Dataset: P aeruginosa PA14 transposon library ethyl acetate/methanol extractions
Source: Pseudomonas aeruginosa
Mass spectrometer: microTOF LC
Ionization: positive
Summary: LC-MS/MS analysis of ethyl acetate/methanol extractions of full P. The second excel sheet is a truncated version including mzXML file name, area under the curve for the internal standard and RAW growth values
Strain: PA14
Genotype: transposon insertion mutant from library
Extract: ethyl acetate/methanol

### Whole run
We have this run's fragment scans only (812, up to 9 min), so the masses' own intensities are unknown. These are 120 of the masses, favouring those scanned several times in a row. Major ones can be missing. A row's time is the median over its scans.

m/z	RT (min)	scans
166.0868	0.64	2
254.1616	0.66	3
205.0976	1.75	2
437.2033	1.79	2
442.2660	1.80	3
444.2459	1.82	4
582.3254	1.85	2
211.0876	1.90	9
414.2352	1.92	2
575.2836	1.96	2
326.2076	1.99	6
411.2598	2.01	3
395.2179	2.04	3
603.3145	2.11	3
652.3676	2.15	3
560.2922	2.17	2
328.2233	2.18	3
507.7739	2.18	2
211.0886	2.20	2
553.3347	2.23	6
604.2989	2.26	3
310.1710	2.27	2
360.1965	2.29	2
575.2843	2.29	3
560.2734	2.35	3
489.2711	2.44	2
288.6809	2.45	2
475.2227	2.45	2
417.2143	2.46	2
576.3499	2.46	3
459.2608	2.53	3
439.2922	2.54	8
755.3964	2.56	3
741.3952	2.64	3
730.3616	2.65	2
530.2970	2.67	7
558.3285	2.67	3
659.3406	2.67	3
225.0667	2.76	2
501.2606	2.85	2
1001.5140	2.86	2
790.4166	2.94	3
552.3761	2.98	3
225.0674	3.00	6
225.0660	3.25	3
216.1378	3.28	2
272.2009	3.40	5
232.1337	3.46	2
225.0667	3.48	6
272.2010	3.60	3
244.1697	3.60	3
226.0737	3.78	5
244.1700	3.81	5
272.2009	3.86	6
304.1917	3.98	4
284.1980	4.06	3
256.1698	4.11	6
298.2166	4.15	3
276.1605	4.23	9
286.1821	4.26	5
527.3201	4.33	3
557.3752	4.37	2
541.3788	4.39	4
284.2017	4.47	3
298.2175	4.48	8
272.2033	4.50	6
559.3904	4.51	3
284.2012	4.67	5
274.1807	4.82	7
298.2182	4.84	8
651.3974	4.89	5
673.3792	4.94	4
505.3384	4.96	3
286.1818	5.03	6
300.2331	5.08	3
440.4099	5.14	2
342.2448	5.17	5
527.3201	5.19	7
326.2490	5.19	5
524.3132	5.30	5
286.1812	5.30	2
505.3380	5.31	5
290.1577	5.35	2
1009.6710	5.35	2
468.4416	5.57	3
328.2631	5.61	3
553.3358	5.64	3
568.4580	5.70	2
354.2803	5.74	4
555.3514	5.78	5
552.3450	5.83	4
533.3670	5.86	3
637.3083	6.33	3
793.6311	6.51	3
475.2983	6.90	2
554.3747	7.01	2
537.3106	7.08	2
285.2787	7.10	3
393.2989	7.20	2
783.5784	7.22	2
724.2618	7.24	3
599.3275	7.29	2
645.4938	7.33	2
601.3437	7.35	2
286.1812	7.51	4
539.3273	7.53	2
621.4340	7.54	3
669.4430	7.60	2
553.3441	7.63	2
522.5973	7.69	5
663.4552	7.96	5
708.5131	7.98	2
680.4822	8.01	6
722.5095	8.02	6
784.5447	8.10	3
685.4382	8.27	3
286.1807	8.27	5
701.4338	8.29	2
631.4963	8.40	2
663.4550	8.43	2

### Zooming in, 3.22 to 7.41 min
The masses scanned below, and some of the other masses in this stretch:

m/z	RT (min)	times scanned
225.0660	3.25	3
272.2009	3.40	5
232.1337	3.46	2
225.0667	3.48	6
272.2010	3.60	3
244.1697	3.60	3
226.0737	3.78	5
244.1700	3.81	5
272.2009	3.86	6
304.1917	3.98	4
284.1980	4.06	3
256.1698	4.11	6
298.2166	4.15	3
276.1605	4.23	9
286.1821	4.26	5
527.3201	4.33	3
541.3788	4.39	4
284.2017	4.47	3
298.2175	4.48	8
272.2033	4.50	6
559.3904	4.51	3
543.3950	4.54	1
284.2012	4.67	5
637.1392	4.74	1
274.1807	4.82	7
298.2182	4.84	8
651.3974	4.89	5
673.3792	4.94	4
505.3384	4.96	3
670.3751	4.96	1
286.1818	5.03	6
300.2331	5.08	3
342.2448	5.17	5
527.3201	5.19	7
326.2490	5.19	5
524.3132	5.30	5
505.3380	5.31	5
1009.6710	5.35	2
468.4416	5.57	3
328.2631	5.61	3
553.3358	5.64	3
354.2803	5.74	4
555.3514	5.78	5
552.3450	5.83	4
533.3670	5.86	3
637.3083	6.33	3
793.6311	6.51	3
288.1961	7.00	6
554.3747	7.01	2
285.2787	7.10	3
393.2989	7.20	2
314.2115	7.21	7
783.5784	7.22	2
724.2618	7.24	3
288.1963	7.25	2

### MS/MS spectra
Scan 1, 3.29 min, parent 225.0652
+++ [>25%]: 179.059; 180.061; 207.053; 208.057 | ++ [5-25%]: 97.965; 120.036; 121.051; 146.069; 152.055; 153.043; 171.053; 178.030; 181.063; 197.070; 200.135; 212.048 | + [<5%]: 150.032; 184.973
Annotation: Level 3: C13H8N2O2 | [M+H]+ | phenazine-1-carboxylic acid or isomer | O=C(O)c1cccc2nc3ccccc3nc12.
Peak formulas, by exact mass: 207.053: C13H7N2O+ (loss of H2O); 197.070: C12H9N2O+ (loss of CO); 179.059: C12H7N2+ (loss of CH2O2); 171.053: C10H7N2O+ (loss of C3H2O)

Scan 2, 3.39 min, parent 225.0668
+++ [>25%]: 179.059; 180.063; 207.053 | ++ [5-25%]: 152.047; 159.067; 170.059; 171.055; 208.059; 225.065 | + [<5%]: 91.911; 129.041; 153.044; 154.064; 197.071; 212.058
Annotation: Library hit: phenazine-1-carboxylic acid; C13H8N2O2; [M+H]+; O=C(O)c1cccc2nc3ccccc3nc12. Compound class: Diazanaphthalenes.
Peak formulas, by exact mass: 225.065: precursor; 207.053: C13H7N2O+ (loss of H2O); 197.071: C12H9N2O+ (loss of CO); 179.059: C12H7N2+ (loss of CH2O2); 171.055: C10H7N2O+ (loss of C3H2O); 170.059: C11H8NO+ (loss of C2HNO); 152.047: C11H6N+ (loss of C2H3NO2)

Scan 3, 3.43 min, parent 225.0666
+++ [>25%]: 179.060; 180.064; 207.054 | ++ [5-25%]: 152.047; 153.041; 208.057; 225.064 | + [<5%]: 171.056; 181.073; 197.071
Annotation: phenazine-1-carboxylic acid, C13H8N2O2, [M+H]+, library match (level 2). SMILES O=C(O)c1cccc2nc3ccccc3nc12. Belongs to Organoheterocyclic compounds > Diazanaphthalenes.
Peak formulas, by exact mass: 225.064: precursor; 207.054: C13H7N2O+ (loss of H2O); 197.071: C12H9N2O+ (loss of CO); 179.060: C12H7N2+ (loss of CH2O2); 171.056: C10H7N2O+ (loss of C3H2O)

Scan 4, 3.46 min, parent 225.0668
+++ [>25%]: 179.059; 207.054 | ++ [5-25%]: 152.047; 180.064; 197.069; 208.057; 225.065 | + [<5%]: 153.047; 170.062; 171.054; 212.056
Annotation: Level 2: phenazine-1-carboxylic acid | C13H8N2O2 | [M+H]+ | O=C(O)c1cccc2nc3ccccc3nc12. Compound class: Organoheterocyclic compounds > Diazanaphthalenes.
Peak formulas, by exact mass: 225.065: precursor; 207.054: C13H7N2O+ (loss of H2O); 197.069: C12H9N2O+ (loss of CO); 179.059: C12H7N2+ (loss of CH2O2); 171.054: C10H7N2O+ (loss of C3H2O); 152.047: C11H6N+ (loss of C2H3NO2)

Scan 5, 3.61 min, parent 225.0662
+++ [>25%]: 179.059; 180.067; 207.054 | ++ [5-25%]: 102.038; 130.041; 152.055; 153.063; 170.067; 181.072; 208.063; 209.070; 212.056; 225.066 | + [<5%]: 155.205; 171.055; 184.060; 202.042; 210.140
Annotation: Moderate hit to phenazine-1-carboxylic acid, O=C(O)c1cccc2nc3ccccc3nc12; C13H8N2O2 as [M+H]+. The formula is firmer than the structure. Class: Diazanaphthalenes.
Peak formulas, by exact mass: 225.066: precursor; 207.054: C13H7N2O+ (loss of H2O); 179.059: C12H7N2+ (loss of CH2O2); 171.055: C10H7N2O+ (loss of C3H2O)

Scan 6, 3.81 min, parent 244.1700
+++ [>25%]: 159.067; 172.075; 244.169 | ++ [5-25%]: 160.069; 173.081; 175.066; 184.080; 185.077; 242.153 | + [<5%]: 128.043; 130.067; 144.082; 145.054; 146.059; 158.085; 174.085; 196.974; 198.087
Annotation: [M+H]+ of C16H21NO: HHQ, CCCCCCCc1cc(=O)c2ccccc2[nH]1. Estimated probability 0.93. Class: Quinolines and derivatives.
Chance of each structure for C16H21NO [M+H]+: HHQ, CCCCCCCc1cc(=O)c2ccccc2[nH]1: 0.93; other: 0.07
Peak formulas, by exact mass: 244.169: precursor; 172.075: C11H10NO+ (loss of C5H12); 146.059: C9H8NO+ (loss of C7H14); 130.067: C9H8N+ (loss of C7H14O)

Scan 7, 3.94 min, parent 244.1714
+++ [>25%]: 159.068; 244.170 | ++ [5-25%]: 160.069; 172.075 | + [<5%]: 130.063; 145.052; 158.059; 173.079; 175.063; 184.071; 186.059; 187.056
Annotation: [M+H]+ of C16H21NO: HHQ, CCCCCCCc1cc(=O)c2ccccc2[nH]1. Estimated probability 0.98. Class: Quinolines and derivatives.
Chance of each structure for C16H21NO [M+H]+: HHQ, CCCCCCCc1cc(=O)c2ccccc2[nH]1: 0.98; other: 0.02
Peak formulas, by exact mass: 244.170: precursor; 172.075: C11H10NO+ (loss of C5H12); 158.059: C10H8NO+ (loss of C6H14)

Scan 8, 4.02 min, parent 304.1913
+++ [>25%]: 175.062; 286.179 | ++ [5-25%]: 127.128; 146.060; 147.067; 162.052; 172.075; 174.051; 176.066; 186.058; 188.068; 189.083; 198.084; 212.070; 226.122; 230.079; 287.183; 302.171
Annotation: Ion formula C18H26NO3+; adduct and structure open. Estimated probability 0.98. Class: Quinolines and derivatives.
Peak formulas, by exact mass: 286.179: C18H24NO2+ (loss of H2O); 226.122: C15H16NO+; 188.068: C11H10NO2+ (loss of C7H16O); 172.075: C11H10NO+ (loss of C7H16O2); 146.060: C9H8NO+ (loss of C9H18O2)

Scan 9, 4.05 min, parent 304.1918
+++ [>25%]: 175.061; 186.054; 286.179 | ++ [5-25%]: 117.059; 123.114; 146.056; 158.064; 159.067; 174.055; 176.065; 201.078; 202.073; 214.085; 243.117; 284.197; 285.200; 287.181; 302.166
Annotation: Ion formula C18H26NO3+; adduct and structure open. Estimated probability 0.96. Class: Quinolines and derivatives.
Peak formulas, by exact mass: 286.179: C18H24NO2+ (loss of H2O); 174.055: C10H8NO2+ (loss of C8H18O)

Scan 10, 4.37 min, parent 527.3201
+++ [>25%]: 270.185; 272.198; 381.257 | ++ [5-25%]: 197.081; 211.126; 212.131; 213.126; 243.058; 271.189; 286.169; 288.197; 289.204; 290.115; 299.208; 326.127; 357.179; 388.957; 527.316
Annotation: Likely Rha-C10-C10, CCCCCCCC(CC(=O)O)OC(=O)CC(CCCCCCC)OC1OC(C)C(O)C(O)C1O or a close isomer (C26H48O9, [M+Na]+). A better scan would help confirm this. Estimated probability 0.71.
Chance of each structure for C26H48O9 [M+Na]+: Rha-C10-C10, CCCCCCCC(CC(=O)O)OC(=O)CC(CCCCCCC)OC1OC(C)C(O)C(O)C1O: 0.33; other: 0.67
Peak formulas, by exact mass: 527.316: precursor; 381.257: C20H38NaO5+ (loss of C6H10O4); 197.081: C10H13O4+

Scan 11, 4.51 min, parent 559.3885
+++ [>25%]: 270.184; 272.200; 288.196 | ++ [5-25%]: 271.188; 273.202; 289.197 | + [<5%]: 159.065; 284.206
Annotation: Candidate ion formulas, none certain: C30H55O9+ 0.18.

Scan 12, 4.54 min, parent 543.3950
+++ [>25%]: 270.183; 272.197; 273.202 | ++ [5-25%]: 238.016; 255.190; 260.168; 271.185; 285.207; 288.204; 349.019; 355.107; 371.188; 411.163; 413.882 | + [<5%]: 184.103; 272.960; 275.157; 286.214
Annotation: Best ion formula, uncertain: C36H51N2O2+. A better scan would help confirm this. Estimated probability 0.83.
Chance of each structure for C18H25NO [2M+H]+: 2-Nonylquinolin-4(1h)-One, CCCCCCCCCc1cc(=O)c2ccccc2[nH]1: 0.14; Cyclazocine, CC1C2Cc3ccc(O)cc3C1(C)CCN2CC1CC1: 0.04; other: 0.82
Peak formulas, by exact mass: 286.214: C19H28NO+; 272.197: C18H26NO+; 270.183: C18H24NO+

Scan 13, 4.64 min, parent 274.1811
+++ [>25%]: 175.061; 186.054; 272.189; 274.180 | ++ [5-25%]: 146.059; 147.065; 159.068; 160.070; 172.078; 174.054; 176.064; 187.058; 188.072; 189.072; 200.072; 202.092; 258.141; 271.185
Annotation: Likely formula C17H23NO2 ([M+H]+, ion C17H24NO2+).

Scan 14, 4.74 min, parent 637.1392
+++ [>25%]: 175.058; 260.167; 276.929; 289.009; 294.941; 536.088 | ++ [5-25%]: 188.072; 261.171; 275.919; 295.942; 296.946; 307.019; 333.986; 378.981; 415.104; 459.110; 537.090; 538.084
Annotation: Candidate ion formulas, none certain: C21H34O20P+ 0.09.

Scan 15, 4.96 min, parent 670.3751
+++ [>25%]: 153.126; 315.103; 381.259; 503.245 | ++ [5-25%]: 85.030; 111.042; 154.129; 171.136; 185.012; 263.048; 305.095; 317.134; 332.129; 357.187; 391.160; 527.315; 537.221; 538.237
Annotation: Candidate ion formulas, none certain: C41H52NO7+ 0.08.

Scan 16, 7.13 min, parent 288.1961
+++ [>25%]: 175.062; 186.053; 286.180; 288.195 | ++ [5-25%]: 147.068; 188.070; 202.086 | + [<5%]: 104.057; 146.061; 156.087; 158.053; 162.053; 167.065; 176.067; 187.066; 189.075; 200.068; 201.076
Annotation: Ion formula C18H26NO2+; adduct and structure open.

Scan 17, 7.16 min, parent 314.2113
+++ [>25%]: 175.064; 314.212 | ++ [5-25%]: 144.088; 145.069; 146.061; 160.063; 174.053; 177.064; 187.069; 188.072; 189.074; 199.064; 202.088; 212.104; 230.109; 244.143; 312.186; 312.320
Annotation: Likely formula C20H27NO2 ([M+H]+, ion C20H28NO2+).

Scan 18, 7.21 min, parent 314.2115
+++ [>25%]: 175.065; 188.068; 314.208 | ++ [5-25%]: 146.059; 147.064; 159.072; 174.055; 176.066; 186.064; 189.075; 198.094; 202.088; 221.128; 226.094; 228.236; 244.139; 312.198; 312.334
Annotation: Likely formula C20H27NO2 ([M+H]+, ion C20H28NO2+).

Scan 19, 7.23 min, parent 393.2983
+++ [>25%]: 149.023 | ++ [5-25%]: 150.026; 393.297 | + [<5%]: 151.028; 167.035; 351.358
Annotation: Likely formula C22H42O4 ([M+Na]+, ion C22H42NaO4+).

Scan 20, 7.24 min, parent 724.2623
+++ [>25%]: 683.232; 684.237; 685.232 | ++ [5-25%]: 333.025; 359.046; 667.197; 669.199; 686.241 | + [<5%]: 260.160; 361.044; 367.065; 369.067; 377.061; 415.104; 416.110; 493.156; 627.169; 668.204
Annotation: Candidate ion formulas, none certain: C37H42NO14+ 0.12.

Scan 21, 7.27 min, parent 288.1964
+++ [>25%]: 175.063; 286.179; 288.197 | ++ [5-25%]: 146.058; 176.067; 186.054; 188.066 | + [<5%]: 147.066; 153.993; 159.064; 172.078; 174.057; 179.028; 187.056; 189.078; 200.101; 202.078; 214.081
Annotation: Ion formula C18H26NO2+; adduct and structure open. A better scan would help confirm this.

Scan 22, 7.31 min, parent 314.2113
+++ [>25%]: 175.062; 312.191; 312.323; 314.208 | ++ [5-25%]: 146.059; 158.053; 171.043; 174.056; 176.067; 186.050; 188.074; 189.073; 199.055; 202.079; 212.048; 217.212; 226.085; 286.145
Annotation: Likely formula C20H27NO2 ([M+H]+, ion C20H28NO2+).

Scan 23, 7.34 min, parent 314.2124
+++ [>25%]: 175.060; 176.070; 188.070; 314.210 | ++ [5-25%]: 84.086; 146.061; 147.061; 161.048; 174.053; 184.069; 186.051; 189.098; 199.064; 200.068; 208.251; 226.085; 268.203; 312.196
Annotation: Likely formula C20H27NO2 ([M+H]+, ion C20H28NO2+). Estimated probability 0.84.
Chance of each structure for C20H27NO2 [M+H]+: CCCCCCCCC=CCc1[nH]c2ccccc2c(=O)c1O (in silico): 0.15; 1-hydroxy-2-[(Z)-undec-4-enyl]quinolin-4-one, CCCCCCC=CCCCc1cc(=O)c2ccccc2n1O: 0.04; other: 0.81
Peak formulas, by exact mass: 314.210: precursor; 268.203: C19H26N+ (loss of CH2O2); 200.068: C12H10NO2+ (loss of C8H18); 188.070: C11H10NO2+ (loss of C9H18); 176.070: C10H10NO2+ (loss of C10H18); 174.053: C10H8NO2+ (loss of C10H20); 146.061: C9H8NO+ (loss of C11H20O)

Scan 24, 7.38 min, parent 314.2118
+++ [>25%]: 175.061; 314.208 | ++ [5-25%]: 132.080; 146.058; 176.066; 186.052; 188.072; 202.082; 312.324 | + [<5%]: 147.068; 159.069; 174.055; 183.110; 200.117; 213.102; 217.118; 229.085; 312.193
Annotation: Likely formula C20H27NO2 ([M+H]+, ion C20H28NO2+). Estimated probability 0.85.
Chance of each structure for C20H27NO2 [M+H]+: CCCCCCCCC=CCc1[nH]c2ccccc2c(=O)c1O (in silico): 0.15; 1-hydroxy-2-[(Z)-undec-4-enyl]quinolin-4-one, CCCCCCC=CCCCc1cc(=O)c2ccccc2n1O: 0.04; other: 0.81
Peak formulas, by exact mass: 314.208: precursor; 188.072: C11H10NO2+ (loss of C9H18); 186.052: C11H8NO2+ (loss of C9H20); 174.055: C10H8NO2+ (loss of C10H20); 146.058: C9H8NO+ (loss of C11H20O); 132.080: C9H10N+ (loss of C11H18O2)

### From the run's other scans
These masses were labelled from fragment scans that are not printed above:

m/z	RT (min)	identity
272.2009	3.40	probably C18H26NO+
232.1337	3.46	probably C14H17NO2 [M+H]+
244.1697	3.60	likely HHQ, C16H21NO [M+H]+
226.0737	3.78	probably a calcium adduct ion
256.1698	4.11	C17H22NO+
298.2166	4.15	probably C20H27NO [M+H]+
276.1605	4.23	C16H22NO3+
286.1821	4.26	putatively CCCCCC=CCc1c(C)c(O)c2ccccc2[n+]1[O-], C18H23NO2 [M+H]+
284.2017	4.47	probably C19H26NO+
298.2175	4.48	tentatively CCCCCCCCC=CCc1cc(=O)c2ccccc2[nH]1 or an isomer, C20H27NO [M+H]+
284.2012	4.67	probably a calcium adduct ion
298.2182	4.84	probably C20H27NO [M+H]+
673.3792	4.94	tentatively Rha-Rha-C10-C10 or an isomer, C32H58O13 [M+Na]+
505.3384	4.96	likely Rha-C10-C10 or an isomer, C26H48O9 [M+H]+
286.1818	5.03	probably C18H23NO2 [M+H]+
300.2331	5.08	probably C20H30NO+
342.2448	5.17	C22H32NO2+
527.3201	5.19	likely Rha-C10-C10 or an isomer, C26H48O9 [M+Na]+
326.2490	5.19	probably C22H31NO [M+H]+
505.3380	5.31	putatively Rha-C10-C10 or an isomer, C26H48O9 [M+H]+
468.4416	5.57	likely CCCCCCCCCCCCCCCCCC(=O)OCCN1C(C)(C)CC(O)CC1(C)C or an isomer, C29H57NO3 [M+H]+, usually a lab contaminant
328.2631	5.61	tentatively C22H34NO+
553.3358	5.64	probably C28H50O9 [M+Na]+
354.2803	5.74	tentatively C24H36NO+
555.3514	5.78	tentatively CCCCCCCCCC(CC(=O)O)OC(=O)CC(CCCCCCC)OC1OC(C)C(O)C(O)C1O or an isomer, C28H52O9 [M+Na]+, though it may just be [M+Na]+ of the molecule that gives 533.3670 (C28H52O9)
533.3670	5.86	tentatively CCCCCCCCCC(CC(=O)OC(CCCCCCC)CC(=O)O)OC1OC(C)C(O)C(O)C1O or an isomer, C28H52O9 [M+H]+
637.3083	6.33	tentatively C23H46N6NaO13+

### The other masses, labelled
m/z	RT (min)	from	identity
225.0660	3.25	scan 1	tentatively phenazine-1-carboxylic acid or an isomer, C13H8N2O2 [M+H]+
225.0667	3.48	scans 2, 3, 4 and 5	putatively phenazine-1-carboxylic acid, C13H8N2O2 [M+H]+
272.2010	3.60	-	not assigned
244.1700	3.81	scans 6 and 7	HHQ, C16H21NO [M+H]+
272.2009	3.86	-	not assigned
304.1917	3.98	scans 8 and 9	C18H26NO3+
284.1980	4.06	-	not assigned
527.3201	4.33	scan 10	likely Rha-C10-C10 or an isomer, C26H48O9 [M+Na]+
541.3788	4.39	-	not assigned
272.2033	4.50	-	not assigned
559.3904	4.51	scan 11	not assigned
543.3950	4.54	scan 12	tentatively C36H51N2O2+
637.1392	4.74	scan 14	not assigned
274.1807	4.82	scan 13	probably C17H23NO2 [M+H]+
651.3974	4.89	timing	probably [M+H]+ of the molecule that gives 673.3792 (tentatively Rha-Rha-C10-C10 or an isomer)
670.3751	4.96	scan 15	not assigned
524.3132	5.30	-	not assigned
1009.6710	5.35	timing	probably [2M+H]+ of the molecule that gives 505.3380 (putatively Rha-C10-C10 or an isomer)
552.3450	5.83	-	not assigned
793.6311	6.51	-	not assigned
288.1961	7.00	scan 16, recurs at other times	probably C18H26NO2+ (perhaps background, or a peak's tail)
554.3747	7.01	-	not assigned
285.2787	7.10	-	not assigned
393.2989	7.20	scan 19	probably C22H42O4 [M+Na]+
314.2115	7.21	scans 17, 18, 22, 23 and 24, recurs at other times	probably C20H27NO2 [M+H]+ (perhaps background, or a peak's tail)
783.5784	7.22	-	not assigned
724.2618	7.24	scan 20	not assigned
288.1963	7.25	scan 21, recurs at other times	probably C18H26NO2+ (perhaps background, or a peak's tail)

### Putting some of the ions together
- At 4.94 min, 2 masses probably come from one molecule, tentatively Rha-Rha-C10-C10 or an isomer (C32H58O13): 673.3792 [M+Na]+ and 651.3974 [M+H]+.
- At 5.31 min, 2 masses probably come from one molecule, putatively Rha-C10-C10 or an isomer (C26H48O9): 505.3380 [M+H]+ and 1009.6710 [2M+H]+.